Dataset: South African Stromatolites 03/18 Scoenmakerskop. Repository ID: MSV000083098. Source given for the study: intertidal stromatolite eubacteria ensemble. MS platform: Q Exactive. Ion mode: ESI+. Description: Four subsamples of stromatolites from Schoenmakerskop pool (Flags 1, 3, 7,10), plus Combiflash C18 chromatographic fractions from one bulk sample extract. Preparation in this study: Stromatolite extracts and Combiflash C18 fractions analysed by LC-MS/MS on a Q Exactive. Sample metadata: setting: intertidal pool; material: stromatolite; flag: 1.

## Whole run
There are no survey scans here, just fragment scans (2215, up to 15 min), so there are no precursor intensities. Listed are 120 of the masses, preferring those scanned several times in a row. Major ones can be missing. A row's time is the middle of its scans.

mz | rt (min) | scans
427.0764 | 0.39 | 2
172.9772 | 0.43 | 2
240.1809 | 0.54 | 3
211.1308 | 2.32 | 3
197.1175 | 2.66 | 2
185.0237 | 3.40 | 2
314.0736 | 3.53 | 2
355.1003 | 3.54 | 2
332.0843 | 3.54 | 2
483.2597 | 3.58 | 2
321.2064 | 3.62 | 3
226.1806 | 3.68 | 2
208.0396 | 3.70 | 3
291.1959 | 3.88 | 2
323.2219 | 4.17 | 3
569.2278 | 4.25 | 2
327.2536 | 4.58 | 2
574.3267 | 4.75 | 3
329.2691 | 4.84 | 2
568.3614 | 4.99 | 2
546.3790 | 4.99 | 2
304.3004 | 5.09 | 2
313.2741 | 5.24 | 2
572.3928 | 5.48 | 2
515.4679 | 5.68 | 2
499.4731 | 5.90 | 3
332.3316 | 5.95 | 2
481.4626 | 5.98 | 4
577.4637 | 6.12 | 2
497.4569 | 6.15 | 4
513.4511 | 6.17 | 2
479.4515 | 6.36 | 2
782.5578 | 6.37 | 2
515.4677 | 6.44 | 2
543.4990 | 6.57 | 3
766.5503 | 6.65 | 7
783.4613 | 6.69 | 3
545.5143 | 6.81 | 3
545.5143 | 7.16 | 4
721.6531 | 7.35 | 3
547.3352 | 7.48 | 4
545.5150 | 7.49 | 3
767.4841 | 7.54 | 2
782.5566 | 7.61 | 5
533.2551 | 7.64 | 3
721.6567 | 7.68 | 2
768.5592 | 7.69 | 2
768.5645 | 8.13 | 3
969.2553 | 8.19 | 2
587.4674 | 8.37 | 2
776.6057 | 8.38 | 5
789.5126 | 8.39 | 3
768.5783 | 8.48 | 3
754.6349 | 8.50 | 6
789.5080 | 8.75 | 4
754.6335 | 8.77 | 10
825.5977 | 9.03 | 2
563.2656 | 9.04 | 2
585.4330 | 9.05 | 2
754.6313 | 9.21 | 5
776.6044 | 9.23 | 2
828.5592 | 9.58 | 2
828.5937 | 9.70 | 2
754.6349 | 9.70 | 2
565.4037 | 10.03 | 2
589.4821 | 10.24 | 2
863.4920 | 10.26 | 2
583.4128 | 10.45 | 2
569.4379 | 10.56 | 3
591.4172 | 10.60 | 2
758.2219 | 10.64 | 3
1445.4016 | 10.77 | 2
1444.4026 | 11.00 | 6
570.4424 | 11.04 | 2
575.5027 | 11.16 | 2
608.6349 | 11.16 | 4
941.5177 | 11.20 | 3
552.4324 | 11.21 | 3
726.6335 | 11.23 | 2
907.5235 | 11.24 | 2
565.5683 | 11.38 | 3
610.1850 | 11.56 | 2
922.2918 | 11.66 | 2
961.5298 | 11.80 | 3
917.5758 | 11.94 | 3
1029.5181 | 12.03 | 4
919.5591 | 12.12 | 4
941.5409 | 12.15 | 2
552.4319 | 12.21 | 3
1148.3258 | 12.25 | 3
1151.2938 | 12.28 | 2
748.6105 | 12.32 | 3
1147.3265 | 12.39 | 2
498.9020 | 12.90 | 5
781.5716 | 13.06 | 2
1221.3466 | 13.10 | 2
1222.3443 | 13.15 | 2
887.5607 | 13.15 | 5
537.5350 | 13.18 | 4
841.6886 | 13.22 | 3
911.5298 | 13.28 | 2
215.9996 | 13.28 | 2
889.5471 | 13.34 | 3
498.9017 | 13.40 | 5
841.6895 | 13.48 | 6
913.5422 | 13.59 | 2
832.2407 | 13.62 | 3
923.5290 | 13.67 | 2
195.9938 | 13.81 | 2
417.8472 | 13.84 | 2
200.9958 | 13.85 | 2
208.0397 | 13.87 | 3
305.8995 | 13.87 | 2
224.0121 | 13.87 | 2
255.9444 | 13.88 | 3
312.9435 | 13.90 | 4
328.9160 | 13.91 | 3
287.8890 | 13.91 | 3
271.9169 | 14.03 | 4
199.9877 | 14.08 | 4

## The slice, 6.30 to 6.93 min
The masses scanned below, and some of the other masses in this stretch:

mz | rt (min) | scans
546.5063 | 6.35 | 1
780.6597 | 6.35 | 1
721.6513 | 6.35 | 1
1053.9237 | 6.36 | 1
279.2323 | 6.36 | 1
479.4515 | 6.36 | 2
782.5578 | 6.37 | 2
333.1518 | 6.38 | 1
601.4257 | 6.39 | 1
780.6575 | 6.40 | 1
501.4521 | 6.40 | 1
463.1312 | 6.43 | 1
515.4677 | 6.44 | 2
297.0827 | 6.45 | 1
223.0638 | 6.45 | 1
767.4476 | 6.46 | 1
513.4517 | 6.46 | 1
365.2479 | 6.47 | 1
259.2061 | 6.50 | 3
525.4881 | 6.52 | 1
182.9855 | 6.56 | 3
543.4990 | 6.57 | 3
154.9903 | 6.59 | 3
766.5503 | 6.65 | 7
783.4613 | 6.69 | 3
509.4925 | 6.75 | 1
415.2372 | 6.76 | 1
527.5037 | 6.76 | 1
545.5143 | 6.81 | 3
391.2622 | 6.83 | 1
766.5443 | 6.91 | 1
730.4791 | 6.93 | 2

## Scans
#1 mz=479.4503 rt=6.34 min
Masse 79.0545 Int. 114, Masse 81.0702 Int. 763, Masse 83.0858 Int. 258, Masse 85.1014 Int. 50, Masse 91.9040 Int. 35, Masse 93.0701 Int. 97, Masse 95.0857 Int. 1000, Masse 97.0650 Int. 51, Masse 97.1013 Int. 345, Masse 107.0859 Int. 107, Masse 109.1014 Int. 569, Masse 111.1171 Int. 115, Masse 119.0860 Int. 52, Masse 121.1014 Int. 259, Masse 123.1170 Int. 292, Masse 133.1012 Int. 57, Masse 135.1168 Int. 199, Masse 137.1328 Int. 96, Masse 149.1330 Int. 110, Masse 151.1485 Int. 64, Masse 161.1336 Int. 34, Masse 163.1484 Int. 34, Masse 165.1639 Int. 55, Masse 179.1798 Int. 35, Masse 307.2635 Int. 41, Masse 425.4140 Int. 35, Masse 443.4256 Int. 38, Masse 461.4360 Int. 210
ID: Small ions: 165.1639 C12H21+, 151.1485 C11H19+, 149.1330 C11H17+, 137.1328 C10H17+, 135.1168 C10H15+, 133.1012 C10H13+, 123.1170 C9H15+, 121.1014 C9H13+, 119.0860 C9H11+, 111.1171 C8H15+, 109.1014 C8H13+, 107.0859 C8H11+, 97.1013 C7H13+, 97.0650 C6H9O+, 95.0857 C7H11+, 93.0701 C7H9+, 85.1014 C6H13+, 83.0858 C6H11+, 81.0702 C6H9+, 79.0545 C6H7+. No formula scored well. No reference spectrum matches.

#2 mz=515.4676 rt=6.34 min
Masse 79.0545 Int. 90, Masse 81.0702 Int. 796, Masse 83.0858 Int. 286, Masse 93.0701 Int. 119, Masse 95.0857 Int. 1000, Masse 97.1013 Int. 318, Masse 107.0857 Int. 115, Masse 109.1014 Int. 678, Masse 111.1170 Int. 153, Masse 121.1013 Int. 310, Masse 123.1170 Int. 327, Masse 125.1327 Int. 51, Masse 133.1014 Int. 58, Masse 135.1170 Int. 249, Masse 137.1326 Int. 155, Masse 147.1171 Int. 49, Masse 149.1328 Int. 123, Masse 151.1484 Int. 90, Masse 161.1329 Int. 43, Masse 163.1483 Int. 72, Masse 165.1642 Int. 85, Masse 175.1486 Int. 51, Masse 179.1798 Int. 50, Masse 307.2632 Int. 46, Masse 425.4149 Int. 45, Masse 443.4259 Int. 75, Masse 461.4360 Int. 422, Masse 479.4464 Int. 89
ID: Likely formula C31H62O5 ([M+H]+, ion C31H63O5+).
Chance of each structure for C31H62O5 [M+H]+:
2-[2,2,3,3-tetrakis(2-hydroxyethyl)cyclohenicosyl]ethanol, OCCC1CCCCCCCCCCCCCCCCCCC(CCO)(CCO)C1(CCO)CCO (12%)
[2,2,3,3-tetrakis(hydroxymethyl)cyclohexacosyl]methanol, OCC1CCCCCCCCCCCCCCCCCCCCCCCC(CO)(CO)C1(CO)CO (6%)
none of these (82%)
Peak formulas, by exact mass:
479.4464: C31H59O3+ loss of 2 H2O
461.4360: C31H57O2+ loss of 3 H2O
443.4259: C31H55O+
425.4149: C31H53+
179.1798: C13H23+
175.1486: C13H19+
165.1642: C12H21+
163.1483: C12H19+
161.1329: C12H17+
151.1484: C11H19+
149.1328: C11H17+
147.1171: C11H15+
137.1326: C10H17+
135.1170: C10H15+
133.1014: C10H13+
125.1327: C9H17+
123.1170: C9H15+
121.1013: C9H13+
111.1170: C8H15+
109.1014: C8H13+
107.0857: C8H11+
97.1013: C7H13+
95.0857: C7H11+
93.0701: C7H9+
83.0858: C6H11+
81.0702: C6H9+
79.0545: C6H7+

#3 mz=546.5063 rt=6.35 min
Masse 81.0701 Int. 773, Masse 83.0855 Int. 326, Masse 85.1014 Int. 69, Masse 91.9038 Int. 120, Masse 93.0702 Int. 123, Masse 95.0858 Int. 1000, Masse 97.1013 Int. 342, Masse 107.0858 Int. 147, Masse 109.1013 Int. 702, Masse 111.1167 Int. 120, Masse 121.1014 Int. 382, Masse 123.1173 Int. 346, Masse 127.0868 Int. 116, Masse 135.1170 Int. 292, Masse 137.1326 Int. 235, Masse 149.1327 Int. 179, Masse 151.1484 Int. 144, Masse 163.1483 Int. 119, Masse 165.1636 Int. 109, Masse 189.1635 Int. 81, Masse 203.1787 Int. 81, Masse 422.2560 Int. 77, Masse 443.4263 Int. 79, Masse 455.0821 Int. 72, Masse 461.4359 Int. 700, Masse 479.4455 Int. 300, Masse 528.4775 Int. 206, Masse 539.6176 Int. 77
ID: Small ions: 165.1636 C12H21+, 163.1483 C12H19+, 151.1484 C11H19+, 149.1327 C11H17+, 137.1326 C10H17+, 135.1170 C10H15+, 127.0868 C6H11N2O+, 123.1173 C9H15+, 121.1014 C9H13+, 111.1167 C8H15+, 109.1013 C8H13+, 107.0858 C8H11+, 97.1013 C7H13+, 95.0858 C7H11+, 93.0702 C7H9+, 85.1014 C6H13+, 83.0855 C6H11+, 81.0701 C6H9+. No formula scored well. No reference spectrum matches.

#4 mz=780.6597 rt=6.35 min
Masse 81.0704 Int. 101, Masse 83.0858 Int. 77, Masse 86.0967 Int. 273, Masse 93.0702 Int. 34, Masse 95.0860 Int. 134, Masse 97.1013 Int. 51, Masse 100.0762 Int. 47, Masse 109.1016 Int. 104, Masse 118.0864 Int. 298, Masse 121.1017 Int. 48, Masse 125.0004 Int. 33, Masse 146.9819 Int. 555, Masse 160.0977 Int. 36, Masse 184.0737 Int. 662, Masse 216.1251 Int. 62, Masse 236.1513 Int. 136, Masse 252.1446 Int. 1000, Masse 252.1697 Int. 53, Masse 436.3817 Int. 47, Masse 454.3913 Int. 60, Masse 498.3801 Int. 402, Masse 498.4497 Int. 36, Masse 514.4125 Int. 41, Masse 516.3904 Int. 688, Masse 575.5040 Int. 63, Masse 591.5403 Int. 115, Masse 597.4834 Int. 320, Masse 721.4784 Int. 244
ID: Small ions: 118.0864 C5H12NO2+, 109.1016 C8H13+, 97.1013 C7H13+, 95.0860 C7H11+, 86.0967 C5H12N+, 83.0858 C6H11+, 81.0704 C6H9+. No formula scored well. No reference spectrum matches.

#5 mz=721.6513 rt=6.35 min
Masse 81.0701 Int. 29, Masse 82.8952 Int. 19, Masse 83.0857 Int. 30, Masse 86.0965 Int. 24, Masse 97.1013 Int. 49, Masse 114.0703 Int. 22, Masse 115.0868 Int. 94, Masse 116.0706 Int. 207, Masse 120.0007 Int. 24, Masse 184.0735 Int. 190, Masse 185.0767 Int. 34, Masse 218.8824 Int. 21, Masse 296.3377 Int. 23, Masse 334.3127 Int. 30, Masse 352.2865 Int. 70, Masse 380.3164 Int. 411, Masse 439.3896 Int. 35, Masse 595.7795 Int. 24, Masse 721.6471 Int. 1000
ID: Small ions: 116.0706 C5H10NO2+, 115.0868 C5H11N2O+, 97.1013 C7H13+, 86.0965 C5H12N+, 83.0857 C6H11+, 81.0701 C6H9+. No formula scored well. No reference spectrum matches.

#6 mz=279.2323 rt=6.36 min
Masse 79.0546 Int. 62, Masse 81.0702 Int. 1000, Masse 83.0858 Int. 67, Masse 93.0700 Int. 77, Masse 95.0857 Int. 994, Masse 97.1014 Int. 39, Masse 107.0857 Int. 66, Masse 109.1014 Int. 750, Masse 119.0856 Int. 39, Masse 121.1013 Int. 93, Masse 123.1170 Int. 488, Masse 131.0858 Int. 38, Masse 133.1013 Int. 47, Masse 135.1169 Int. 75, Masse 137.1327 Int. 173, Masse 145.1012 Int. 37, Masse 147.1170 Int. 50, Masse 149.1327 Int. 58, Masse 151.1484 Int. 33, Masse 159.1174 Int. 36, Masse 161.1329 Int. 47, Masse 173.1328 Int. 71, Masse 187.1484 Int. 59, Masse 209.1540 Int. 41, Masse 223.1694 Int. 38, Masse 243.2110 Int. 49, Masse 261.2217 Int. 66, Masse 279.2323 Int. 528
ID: FA 18:3, C18H30O2, [M+H]+ (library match).
Peak formulas, by exact mass:
279.2323: precursor
261.2217: C18H29O+ loss of H2O
243.2110: C18H27+ loss of 2 H2O
223.1694: C14H23O2+ loss of C4H8
209.1540: C13H21O2+ loss of C5H10
161.1329: C12H17+
151.1484: C11H19+
149.1327: C11H17+
147.1170: C11H15+
145.1012: C11H13+
137.1327: C10H17+
135.1169: C10H15+
133.1013: C10H13+
131.0858: C10H11+
123.1170: C9H15+
121.1013: C9H13+
119.0856: C9H11+
109.1014: C8H13+
107.0857: C8H11+
97.1014: C7H13+
95.0857: C7H11+
93.0700: C7H9+
83.0858: C6H11+
81.0702: C6H9+
79.0546: C6H7+

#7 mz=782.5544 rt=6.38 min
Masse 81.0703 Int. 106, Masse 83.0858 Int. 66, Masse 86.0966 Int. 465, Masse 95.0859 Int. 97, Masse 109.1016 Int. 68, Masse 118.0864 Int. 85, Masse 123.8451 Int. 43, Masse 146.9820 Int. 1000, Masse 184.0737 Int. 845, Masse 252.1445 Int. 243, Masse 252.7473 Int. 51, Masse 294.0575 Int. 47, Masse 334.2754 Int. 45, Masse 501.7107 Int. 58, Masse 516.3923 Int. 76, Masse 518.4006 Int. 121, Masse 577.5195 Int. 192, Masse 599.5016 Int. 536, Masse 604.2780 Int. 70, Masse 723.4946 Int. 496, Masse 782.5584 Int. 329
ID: Small ions: 118.0864 C5H12NO2+, 109.1016 C8H13+, 95.0859 C7H11+, 86.0966 C5H12N+, 83.0858 C6H11+, 81.0703 C6H9+. No formula scored well. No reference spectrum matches.

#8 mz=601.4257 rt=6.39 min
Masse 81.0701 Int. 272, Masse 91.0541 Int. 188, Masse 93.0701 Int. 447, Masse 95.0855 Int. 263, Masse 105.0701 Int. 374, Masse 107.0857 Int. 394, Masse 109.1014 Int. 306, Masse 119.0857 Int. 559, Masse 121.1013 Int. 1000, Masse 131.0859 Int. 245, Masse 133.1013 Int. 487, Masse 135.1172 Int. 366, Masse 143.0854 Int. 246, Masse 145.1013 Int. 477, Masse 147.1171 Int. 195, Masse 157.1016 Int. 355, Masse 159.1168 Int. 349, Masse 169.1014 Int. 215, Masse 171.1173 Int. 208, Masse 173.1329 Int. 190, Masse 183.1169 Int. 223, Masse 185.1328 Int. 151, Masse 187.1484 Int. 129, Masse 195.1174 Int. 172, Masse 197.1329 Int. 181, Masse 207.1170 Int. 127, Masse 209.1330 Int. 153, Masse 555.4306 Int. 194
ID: Ion formula C40H57O4+; adduct and structure open.
Peak formulas, by exact mass:
209.1330: C16H17+
207.1170: C16H15+
197.1329: C15H17+
195.1174: C15H15+
187.1484: C14H19+
185.1328: C14H17+
183.1169: C14H15+
173.1329: C13H17+
171.1173: C13H15+
169.1014: C13H13+
159.1168: C12H15+
157.1016: C12H13+
147.1171: C11H15+
145.1013: C11H13+
143.0854: C11H11+
135.1172: C10H15+
133.1013: C10H13+
131.0859: C10H11+
121.1013: C9H13+
119.0857: C9H11+
109.1014: C8H13+
107.0857: C8H11+
105.0701: C8H9+
95.0855: C7H11+
93.0701: C7H9+
91.0541: C7H7+
81.0701: C6H9+

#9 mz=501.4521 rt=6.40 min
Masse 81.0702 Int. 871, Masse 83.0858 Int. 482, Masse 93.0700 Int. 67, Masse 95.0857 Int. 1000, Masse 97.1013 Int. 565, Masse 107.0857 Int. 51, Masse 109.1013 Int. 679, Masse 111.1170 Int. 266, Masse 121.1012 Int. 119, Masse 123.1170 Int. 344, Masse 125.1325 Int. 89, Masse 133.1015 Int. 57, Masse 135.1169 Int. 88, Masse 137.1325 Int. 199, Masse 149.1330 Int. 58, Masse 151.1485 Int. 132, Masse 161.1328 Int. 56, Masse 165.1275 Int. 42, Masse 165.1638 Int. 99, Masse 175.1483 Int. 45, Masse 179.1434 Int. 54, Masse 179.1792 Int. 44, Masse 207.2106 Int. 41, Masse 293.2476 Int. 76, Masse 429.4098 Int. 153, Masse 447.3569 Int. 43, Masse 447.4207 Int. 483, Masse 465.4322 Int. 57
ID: Likely formula C30H60O5 ([M+H]+, ion C30H61O5+).
Chance of each structure for C30H60O5 [M+H]+:
15,28,30-trihydroxytriacontanoic acid, O=C(O)CCCCCCCCCCCCCC(O)CCCCCCCCCCCCC(O)CCO (6%)
2-[2,2,3,3-tetrakis(2-hydroxyethyl)cycloicosyl]ethanol, OCCC1CCCCCCCCCCCCCCCCCC(CCO)(CCO)C1(CCO)CCO (4%)
none of these (90%)
Peak formulas, by exact mass:
465.4322: C30H57O3+ loss of 2 H2O
447.4207: C30H55O2+ loss of 3 H2O
429.4098: C30H53O+
207.2106: C15H27+
179.1792: C13H23+
179.1434: C12H19O+
175.1483: C13H19+
165.1638: C12H21+
165.1275: C11H17O+
161.1328: C12H17+
151.1485: C11H19+
149.1330: C11H17+
137.1325: C10H17+
135.1169: C10H15+
133.1015: C10H13+
125.1325: C9H17+
123.1170: C9H15+
121.1012: C9H13+
111.1170: C8H15+
109.1013: C8H13+
107.0857: C8H11+
97.1013: C7H13+
95.0857: C7H11+
93.0700: C7H9+
83.0858: C6H11+
81.0702: C6H9+

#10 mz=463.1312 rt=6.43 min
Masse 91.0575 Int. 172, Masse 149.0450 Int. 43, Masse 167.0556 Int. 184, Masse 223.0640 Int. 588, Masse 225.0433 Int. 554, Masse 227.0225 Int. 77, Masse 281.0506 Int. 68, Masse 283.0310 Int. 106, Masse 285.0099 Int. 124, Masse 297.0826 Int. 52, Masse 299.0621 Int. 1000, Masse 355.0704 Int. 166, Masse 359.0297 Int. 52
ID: Reads as siloxane background ion.

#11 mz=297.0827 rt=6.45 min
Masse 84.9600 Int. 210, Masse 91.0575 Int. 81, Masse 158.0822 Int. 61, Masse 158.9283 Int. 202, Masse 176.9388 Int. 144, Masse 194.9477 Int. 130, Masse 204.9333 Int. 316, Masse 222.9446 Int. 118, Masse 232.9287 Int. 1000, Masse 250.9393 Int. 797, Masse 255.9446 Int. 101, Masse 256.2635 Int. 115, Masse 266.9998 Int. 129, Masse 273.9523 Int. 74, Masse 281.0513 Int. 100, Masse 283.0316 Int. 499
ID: Reads as iron adduct ion (FeC10H25O4S+).

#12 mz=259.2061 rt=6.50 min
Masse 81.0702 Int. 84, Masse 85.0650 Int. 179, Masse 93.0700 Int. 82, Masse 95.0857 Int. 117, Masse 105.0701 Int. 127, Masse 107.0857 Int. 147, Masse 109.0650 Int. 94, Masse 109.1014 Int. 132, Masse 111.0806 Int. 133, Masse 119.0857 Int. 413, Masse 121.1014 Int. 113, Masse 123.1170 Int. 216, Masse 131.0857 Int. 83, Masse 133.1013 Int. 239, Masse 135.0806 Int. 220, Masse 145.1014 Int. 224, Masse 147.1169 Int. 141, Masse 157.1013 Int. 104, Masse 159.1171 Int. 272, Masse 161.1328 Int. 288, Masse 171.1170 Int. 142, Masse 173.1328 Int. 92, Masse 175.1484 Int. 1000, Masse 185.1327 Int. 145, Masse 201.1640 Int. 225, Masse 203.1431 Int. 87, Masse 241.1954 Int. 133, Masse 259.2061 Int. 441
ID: Ion formula C18H27O+; adduct and structure open. Class: Prenol lipids.
Peak formulas, by exact mass:
259.2061: precursor
241.1954: C18H25+ loss of H2O
203.1431: C14H19O+ loss of C4H8
201.1640: C15H21+ loss of C3H6O
185.1327: C14H17+ loss of C4H10O
175.1484: C13H19+ loss of C5H8O
173.1328: C13H17+ loss of C5H10O
171.1170: C13H15+ loss of C5H12O
161.1328: C12H17+ loss of C6H10O
159.1171: C12H15+
157.1013: C12H13+
147.1169: C11H15+
145.1014: C11H13+
135.0806: C9H11O+
133.1013: C10H13+
131.0857: C10H11+
123.1170: C9H15+
121.1014: C9H13+
119.0857: C9H11+
111.0806: C7H11O+
109.1014: C8H13+
109.0650: C7H9O+
107.0857: C8H11+
105.0701: C8H9+
95.0857: C7H11+
93.0700: C7H9+
85.0650: C5H9O+
81.0702: C6H9+

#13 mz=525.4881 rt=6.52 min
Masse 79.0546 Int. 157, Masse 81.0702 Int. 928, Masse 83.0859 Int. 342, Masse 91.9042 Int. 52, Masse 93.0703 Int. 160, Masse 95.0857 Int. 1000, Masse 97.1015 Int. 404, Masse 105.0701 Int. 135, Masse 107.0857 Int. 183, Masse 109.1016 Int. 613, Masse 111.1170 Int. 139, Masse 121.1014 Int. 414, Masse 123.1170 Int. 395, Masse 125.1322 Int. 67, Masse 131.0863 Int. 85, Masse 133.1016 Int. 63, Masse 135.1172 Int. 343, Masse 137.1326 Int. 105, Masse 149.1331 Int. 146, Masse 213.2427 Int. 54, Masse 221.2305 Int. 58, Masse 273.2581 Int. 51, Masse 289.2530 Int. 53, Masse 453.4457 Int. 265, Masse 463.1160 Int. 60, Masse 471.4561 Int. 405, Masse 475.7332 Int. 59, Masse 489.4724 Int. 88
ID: Tentative composition C33H65O4+.
Peak formulas, by exact mass:
471.4561: C33H59O+ loss of 3 H2O
453.4457: C33H57+
273.2581: C20H33+
149.1331: C11H17+
137.1326: C10H17+
135.1172: C10H15+
133.1016: C10H13+
131.0863: C10H11+
125.1322: C9H17+
123.1170: C9H15+
121.1014: C9H13+
111.1170: C8H15+
109.1016: C8H13+
107.0857: C8H11+
105.0701: C8H9+
97.1015: C7H13+
95.0857: C7H11+
93.0703: C7H9+
83.0859: C6H11+
81.0702: C6H9+
79.0546: C6H7+

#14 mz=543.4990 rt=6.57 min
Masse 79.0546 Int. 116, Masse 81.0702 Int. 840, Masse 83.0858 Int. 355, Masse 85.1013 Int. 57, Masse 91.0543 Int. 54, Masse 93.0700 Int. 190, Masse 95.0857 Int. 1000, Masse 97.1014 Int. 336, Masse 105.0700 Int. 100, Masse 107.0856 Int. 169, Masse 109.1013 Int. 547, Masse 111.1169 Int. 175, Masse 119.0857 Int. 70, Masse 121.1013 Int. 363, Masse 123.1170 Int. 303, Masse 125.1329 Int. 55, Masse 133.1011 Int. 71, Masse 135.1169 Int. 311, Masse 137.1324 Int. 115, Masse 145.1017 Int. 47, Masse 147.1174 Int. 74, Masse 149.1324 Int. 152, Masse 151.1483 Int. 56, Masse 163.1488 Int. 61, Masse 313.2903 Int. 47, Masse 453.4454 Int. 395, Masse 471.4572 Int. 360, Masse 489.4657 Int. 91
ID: Likely formula C33H66O5 ([M+H]+, ion C33H67O5+).
Chance of each structure for C33H66O5 [M+H]+:
2-[2,2,3,3-tetrakis(2-hydroxyethyl)cyclotricosyl]ethanol, OCCC1CCCCCCCCCCCCCCCCCCCCC(CCO)(CCO)C1(CCO)CCO (13%)
cyclotritriacontane-1,1,2,2,3-pentol, OC1CCCCCCCCCCCCCCCCCCCCCCCCCCCCCCC(O)(O)C1(O)O (10%)
[2,2,3,3-tetrakis(hydroxymethyl)cyclooctacosyl]methanol, OCC1CCCCCCCCCCCCCCCCCCCCCCCCCC(CO)(CO)C1(CO)CO (7%)
none of these (70%)
Peak formulas, by exact mass:
489.4657: C33H61O2+ loss of 3 H2O
471.4572: C33H59O+
453.4454: C33H57+
163.1488: C12H19+
151.1483: C11H19+
149.1324: C11H17+
147.1174: C11H15+
145.1017: C11H13+
137.1324: C10H17+
135.1169: C10H15+
133.1011: C10H13+
125.1329: C9H17+
123.1170: C9H15+
121.1013: C9H13+
119.0857: C9H11+
111.1169: C8H15+
109.1013: C8H13+
107.0856: C8H11+
105.0700: C8H9+
97.1014: C7H13+
95.0857: C7H11+
93.0700: C7H9+
91.0543: C7H7+
85.1013: C6H13+
83.0858: C6H11+
81.0702: C6H9+
79.0546: C6H7+

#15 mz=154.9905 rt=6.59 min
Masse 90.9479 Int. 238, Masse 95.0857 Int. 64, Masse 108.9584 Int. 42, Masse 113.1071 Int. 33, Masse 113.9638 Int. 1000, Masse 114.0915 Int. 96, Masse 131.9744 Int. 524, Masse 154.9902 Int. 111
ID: Reads as iron adduct ion (FeC4H7N2O+).

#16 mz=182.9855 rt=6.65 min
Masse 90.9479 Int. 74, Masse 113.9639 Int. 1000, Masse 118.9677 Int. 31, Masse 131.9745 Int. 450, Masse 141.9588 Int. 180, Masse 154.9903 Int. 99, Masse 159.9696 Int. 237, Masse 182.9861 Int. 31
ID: Reads as inorganic or metal-containing ion.

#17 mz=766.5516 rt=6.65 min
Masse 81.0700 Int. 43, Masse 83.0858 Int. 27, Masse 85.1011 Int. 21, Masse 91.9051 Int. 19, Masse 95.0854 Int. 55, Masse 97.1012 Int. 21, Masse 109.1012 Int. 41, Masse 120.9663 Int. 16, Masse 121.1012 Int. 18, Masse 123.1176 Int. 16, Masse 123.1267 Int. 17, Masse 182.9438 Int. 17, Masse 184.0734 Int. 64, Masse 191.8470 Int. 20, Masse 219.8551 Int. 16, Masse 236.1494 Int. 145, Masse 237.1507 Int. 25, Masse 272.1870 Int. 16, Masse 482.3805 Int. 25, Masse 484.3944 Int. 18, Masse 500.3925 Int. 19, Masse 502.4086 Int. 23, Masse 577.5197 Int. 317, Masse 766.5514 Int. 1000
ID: Small ions: 123.1176 C9H15+, 121.1012 C9H13+, 109.1012 C8H13+, 97.1012 C7H13+, 95.0854 C7H11+, 85.1011 C6H13+, 83.0858 C6H11+, 81.0700 C6H9+. No formula scored well. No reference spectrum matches.

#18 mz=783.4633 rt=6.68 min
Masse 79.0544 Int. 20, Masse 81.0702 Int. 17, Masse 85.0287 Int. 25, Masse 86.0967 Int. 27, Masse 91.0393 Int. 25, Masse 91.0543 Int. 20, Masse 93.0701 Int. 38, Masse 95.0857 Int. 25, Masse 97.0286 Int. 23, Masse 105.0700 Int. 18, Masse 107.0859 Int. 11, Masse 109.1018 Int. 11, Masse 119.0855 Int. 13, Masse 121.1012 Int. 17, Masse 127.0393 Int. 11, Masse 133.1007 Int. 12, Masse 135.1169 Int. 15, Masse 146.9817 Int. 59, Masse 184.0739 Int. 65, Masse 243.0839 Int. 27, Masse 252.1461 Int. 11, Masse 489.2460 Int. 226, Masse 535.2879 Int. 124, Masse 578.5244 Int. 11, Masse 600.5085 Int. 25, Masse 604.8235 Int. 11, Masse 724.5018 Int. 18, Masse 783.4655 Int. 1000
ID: Small ions: 135.1169 C10H15+, 133.1007 C10H13+, 121.1012 C9H13+, 119.0855 C9H11+, 105.0700 C8H9+, 97.0286 C5H5O2+, 95.0857 C7H11+, 93.0701 C7H9+, 91.0543 C7H7+, 91.0393 C3H7O3+, 86.0967 C5H12N+, 85.0287 C4H5O2+, 81.0702 C6H9+, 79.0544 C6H7+. No formula scored well. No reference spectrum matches.

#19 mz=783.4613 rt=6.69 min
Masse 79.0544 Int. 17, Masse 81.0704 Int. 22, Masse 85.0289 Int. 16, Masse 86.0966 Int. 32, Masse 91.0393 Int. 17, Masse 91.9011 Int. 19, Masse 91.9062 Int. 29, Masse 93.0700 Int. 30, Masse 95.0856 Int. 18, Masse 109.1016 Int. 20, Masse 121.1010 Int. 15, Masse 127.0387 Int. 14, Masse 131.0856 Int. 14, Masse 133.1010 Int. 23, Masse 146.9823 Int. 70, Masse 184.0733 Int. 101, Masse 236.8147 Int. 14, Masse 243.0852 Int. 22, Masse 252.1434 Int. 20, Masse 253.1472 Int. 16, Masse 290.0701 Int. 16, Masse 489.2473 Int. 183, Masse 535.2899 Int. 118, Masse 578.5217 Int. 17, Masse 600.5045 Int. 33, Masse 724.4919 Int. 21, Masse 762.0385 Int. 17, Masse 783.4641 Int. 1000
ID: Small ions: 133.1010 C10H13+, 131.0856 C10H11+, 121.1010 C9H13+, 109.1016 C8H13+, 95.0856 C7H11+, 93.0700 C7H9+, 91.0393 C3H7O3+, 86.0966 C5H12N+, 85.0289 C4H5O2+, 81.0704 C6H9+, 79.0544 C6H7+. No formula scored well. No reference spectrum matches.

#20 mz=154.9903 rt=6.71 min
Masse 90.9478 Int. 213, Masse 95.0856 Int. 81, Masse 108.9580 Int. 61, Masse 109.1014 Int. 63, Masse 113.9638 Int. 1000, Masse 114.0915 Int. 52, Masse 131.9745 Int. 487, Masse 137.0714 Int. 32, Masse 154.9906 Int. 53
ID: Reads as iron adduct ion (FeC4H7N2O+).

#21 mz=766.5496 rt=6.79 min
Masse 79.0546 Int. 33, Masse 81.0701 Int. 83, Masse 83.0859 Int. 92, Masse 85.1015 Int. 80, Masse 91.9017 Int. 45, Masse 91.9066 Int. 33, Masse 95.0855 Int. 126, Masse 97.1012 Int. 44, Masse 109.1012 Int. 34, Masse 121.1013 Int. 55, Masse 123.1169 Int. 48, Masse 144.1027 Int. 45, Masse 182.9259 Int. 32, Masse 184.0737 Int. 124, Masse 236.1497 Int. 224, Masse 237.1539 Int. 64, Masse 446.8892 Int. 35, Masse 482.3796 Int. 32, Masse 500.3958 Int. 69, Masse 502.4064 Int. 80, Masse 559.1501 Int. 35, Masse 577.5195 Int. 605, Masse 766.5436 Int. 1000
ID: Small ions: 144.1027 C7H14NO2+, 123.1169 C9H15+, 121.1013 C9H13+, 109.1012 C8H13+, 97.1012 C7H13+, 95.0855 C7H11+, 85.1015 C6H13+, 83.0859 C6H11+, 81.0701 C6H9+, 79.0546 C6H7+. No formula scored well. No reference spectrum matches.

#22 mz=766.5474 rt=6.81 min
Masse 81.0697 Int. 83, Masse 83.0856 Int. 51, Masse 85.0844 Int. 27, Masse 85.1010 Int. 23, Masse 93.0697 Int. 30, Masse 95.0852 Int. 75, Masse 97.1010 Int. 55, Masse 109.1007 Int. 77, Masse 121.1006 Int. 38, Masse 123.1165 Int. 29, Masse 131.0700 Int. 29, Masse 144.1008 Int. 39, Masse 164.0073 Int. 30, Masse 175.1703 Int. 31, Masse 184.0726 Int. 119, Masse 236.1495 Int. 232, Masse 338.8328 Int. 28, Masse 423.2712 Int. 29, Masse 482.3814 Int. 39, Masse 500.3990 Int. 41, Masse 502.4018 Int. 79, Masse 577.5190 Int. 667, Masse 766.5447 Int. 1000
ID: Small ions: 109.1007 C8H13+, 97.1010 C7H13+, 95.0852 C7H11+, 83.0856 C6H11+, 81.0697 C6H9+. No formula scored well. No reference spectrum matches.

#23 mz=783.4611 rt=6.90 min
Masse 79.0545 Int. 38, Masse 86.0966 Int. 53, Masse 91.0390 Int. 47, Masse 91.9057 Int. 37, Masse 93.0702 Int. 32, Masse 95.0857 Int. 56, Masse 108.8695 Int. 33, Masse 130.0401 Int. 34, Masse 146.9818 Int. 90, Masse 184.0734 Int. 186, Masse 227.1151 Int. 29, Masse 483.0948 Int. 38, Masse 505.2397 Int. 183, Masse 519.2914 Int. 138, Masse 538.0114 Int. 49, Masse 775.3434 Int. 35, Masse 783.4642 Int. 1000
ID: Small ions: 130.0401 C7H4N3+, 95.0857 C7H11+, 93.0702 C7H9+, 91.0390 C3H7O3+, 86.0966 C5H12N+, 79.0545 C6H7+. No formula scored well. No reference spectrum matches.

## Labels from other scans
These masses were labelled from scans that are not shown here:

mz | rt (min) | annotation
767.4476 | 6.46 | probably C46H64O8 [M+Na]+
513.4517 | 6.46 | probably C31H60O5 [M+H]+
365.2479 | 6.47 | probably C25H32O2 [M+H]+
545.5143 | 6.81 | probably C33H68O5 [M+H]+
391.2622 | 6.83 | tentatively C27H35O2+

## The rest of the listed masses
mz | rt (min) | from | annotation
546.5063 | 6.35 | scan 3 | unknown
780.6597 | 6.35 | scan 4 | unknown
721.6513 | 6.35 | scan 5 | unknown
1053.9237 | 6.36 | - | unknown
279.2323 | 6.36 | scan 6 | putatively FA 18:3, C18H30O2 [M+H]+
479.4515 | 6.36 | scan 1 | unknown
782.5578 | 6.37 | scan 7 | unknown
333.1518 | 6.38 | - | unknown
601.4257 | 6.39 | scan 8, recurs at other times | C40H57O4+ (perhaps background, or a peak's tail)
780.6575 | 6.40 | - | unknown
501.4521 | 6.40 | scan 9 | probably C30H60O5 [M+H]+
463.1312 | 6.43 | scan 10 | probably a siloxane background ion
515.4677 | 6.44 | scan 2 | probably C31H62O5 [M+H]+
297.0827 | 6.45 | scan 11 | probably an iron adduct ion
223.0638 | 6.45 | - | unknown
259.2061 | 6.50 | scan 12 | C18H27O+
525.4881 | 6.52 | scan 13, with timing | probably [M+H-H2O]+ of the molecule that gives 543.4990 (C33H66O5)
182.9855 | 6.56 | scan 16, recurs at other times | probably an inorganic or metal-containing ion (perhaps background, or a peak's tail)
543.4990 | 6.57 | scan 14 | probably C33H66O5 [M+H]+
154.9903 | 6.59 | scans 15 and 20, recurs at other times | probably an iron adduct ion (perhaps background, or a peak's tail)
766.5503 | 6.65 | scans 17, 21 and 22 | unknown
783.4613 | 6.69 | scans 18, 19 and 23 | unknown
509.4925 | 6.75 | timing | probably [M+H-2H2O]+ of the molecule that gives 545.5143 (C33H68O5)
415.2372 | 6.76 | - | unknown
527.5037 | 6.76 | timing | probably [M+H-H2O]+ of the molecule that gives 545.5143 (C33H68O5)
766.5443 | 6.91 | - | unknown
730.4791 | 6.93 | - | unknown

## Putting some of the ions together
- At 6.57 min, 2 masses probably come from one molecule, C33H66O5: 543.4990 [M+H]+ and 525.4881 [M+H-H2O]+.
- At 6.81 min, 3 masses probably come from one molecule, C33H68O5: 545.5143 [M+H]+, 527.5037 [M+H-H2O]+ and 509.4925 [M+H-2H2O]+.